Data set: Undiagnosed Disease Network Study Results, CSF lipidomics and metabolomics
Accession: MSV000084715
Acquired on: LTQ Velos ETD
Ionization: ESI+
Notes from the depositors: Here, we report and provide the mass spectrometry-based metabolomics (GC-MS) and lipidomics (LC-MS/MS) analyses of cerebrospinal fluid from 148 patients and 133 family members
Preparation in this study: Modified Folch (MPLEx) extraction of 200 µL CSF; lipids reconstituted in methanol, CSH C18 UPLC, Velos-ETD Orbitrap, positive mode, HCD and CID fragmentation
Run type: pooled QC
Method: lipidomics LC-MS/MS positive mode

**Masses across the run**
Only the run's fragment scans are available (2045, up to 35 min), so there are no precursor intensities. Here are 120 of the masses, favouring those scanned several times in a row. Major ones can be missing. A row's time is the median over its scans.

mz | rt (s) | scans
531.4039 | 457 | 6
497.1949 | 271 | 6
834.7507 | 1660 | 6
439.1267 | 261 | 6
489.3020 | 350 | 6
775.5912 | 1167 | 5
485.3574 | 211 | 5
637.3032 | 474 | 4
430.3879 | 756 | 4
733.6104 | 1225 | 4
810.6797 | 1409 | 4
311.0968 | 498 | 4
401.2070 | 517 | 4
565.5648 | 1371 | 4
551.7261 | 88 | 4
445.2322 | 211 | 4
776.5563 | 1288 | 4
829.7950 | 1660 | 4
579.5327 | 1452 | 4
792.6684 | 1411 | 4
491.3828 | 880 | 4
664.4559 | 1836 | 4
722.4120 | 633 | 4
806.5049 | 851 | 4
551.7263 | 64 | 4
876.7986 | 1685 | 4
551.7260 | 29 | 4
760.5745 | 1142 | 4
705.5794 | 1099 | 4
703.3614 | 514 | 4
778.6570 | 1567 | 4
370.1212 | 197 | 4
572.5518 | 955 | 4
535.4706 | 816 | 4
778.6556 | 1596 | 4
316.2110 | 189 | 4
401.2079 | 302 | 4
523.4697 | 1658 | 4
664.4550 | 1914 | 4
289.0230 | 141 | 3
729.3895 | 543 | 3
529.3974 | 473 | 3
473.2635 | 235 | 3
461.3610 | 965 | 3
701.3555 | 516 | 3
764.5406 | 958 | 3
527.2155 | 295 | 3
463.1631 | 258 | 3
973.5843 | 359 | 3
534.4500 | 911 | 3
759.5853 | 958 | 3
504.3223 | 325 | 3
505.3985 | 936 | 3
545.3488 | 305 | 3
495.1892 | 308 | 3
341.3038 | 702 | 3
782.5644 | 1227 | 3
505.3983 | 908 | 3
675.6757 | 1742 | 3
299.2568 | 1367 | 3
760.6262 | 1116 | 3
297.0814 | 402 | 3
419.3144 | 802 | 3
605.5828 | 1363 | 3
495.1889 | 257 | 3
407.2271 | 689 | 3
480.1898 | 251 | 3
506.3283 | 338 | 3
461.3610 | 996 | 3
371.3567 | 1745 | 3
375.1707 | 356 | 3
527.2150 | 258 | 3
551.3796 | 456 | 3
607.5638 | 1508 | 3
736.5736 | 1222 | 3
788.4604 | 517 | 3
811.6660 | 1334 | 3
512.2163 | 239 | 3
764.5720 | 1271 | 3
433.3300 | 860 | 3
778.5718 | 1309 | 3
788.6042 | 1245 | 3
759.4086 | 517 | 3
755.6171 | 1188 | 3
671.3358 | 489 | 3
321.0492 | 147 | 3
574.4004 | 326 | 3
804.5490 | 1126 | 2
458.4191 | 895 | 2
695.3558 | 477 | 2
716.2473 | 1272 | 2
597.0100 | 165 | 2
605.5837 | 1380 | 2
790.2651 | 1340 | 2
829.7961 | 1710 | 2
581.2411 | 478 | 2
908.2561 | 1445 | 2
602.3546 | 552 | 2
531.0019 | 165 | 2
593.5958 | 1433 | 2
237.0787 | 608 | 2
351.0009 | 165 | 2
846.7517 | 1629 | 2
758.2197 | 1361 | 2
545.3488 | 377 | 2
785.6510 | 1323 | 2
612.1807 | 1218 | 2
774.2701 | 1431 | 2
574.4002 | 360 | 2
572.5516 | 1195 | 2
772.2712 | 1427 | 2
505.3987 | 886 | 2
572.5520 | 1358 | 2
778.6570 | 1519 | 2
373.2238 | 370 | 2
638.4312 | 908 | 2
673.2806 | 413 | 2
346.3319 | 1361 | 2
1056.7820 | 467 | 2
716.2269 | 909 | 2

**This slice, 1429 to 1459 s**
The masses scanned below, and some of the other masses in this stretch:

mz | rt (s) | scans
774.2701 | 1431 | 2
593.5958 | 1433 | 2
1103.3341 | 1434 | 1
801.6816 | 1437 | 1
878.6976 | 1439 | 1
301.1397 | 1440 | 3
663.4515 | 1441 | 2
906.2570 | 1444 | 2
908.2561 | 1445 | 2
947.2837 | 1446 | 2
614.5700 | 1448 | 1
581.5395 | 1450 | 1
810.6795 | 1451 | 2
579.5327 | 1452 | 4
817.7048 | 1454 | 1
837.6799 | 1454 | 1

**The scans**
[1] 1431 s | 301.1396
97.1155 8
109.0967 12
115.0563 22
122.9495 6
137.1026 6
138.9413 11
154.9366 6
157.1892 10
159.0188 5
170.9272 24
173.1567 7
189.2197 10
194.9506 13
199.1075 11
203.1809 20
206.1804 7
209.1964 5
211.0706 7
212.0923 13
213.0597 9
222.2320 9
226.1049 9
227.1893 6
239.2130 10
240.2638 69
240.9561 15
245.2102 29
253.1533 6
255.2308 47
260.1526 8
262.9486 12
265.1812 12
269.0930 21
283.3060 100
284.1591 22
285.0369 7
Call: Best ion formula, uncertain: C16H22NaO4+. This scan alone may not settle the call.

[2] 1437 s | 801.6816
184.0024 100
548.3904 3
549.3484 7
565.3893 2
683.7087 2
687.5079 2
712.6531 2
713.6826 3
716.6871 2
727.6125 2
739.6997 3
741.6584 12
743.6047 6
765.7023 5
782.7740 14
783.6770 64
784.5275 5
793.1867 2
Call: Best ion formula, uncertain: C46H94N2O6P+.

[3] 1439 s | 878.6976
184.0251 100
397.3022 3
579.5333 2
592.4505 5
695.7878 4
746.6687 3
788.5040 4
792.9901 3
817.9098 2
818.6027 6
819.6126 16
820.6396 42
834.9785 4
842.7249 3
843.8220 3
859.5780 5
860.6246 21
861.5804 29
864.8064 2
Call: Best ion formula, uncertain: C52H97NO7P+. This scan alone may not settle the call.

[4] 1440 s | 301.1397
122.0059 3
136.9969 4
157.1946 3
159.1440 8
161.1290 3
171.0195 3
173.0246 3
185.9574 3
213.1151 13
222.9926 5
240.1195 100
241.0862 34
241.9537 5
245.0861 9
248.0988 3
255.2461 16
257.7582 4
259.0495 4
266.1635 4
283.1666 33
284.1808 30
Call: Best ion formula, uncertain: C16H22NaO4+. This scan alone may not settle the call.

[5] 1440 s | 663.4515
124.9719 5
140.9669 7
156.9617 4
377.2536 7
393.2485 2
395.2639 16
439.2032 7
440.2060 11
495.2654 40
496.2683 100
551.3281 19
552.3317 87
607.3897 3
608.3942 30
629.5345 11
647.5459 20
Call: Tentatively Tris(2,4-di-tert-butylphenyl)phosphate, CC(C)(C)c1ccc(OP(=O)(Oc2ccc(C(C)(C)C)cc2C(C)(C)C)Oc2ccc(C(C)(C)C)cc2C(C)(C)C)c(C(C)(C)C)c1 (C42H63O4P, [M+H]+).

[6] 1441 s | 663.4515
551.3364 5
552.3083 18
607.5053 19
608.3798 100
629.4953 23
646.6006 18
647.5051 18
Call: The ion is C42H64O4P+. This scan alone may not settle the call. Some main peaks are unassigned, so the spectrum may be mixed.

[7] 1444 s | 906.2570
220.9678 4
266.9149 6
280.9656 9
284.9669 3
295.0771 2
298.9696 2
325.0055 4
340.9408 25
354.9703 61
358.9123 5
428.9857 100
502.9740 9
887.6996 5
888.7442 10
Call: Reads as siloxane background ion. This scan alone may not settle the call. Estimated probability 0.93.

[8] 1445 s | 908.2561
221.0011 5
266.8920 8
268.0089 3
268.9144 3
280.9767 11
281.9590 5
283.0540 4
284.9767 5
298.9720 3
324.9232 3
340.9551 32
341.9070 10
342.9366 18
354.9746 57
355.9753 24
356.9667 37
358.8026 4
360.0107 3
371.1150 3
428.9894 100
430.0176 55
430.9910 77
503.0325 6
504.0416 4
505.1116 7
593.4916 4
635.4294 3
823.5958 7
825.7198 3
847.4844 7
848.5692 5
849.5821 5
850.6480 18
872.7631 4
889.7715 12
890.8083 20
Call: Reads as siloxane background ion. This scan alone may not settle the call. Estimated probability 0.93.

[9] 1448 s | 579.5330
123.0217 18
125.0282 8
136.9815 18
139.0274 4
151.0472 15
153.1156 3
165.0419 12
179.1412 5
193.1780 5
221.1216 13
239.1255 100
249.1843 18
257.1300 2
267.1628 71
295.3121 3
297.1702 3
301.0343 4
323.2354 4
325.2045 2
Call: The ion is C37H71O4+. This scan alone may not settle the call.

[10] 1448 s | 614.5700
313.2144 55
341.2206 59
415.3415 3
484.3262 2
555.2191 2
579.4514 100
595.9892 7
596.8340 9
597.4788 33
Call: Best ion formula, uncertain: C37H76NO5+. This scan alone may not settle the call.

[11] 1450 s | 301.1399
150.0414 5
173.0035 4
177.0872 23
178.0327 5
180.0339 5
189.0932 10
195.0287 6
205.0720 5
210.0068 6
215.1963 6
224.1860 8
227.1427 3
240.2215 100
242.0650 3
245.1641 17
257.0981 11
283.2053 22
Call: The ion is C16H22NaO4+. Another ion of the same compound would help confirm this.

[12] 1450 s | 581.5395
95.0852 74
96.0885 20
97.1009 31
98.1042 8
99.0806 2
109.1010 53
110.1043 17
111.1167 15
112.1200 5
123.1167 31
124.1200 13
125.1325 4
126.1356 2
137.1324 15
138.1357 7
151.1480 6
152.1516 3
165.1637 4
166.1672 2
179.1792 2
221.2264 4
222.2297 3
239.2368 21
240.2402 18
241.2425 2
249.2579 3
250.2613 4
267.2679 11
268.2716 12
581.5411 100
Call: Low-mass fragments fit 165.1637 C12H21+, 151.1480 C11H19+, 137.1324 C10H17+, 125.1325 C9H17+, 123.1167 C9H15+, 111.1167 C8H15+, 109.1010 C8H13+, 97.1009 C7H13+, 95.0852 C7H11+.

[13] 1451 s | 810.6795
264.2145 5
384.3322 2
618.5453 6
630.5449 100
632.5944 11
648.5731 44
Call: The ion is C48H92NO8+. This scan alone may not settle the call.

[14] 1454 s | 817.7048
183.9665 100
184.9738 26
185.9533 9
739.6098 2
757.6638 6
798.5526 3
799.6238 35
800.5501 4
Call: Best ion formula, uncertain: C47H96N2O6P+. The selected precursor is its M+2 isotope peak.

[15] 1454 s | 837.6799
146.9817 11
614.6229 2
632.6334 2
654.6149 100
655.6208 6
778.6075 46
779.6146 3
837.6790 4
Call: Likely the lipid SM 42:1;O2 (C47H95N2O6P, [M+Na]+). Estimated probability 0.83.
Fragment ions: m/z 837.6790 C47H95N2NaO6P+ precursor | m/z 778.6075 C44H86NNaO6P+ loss of C3H9N | m/z 146.9817 C2H5NaO4P+

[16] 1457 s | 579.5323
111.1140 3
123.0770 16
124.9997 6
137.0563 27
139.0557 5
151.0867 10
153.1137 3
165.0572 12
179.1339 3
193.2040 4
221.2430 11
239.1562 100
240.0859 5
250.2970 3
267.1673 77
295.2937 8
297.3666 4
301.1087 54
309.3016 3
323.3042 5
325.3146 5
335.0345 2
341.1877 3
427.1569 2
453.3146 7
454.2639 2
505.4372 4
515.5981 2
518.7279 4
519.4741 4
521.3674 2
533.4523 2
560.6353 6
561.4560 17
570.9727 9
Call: The ion is C37H71O4+. This scan alone may not settle the call.

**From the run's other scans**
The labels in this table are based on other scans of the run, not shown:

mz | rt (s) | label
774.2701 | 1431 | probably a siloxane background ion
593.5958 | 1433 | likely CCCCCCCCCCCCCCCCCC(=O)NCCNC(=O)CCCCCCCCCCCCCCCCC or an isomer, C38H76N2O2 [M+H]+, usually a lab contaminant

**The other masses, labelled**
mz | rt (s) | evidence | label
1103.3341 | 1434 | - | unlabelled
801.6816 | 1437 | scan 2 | tentatively C46H94N2O6P+
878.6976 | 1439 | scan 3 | tentatively C52H97NO7P+
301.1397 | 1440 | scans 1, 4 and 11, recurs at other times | tentatively C16H22NaO4+ (perhaps background, or a peak's tail)
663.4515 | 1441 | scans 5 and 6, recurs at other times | tentatively Tris(2,4-di-tert-butylphenyl)phosphate, C42H63O4P [M+H]+, usually a lab contaminant (perhaps background, or a peak's tail)
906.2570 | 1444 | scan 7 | probably a siloxane background ion
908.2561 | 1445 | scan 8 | probably a siloxane background ion
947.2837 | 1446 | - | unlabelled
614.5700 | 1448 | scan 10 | tentatively C37H76NO5+
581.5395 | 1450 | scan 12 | unlabelled
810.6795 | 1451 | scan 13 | probably C48H92NO8+
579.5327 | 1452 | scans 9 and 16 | probably C37H71O4+
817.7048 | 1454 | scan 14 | perhaps an isotope peak of C47H96N2O6P+
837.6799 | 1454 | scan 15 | likely SM 42:1;O2, C47H95N2O6P [M+Na]+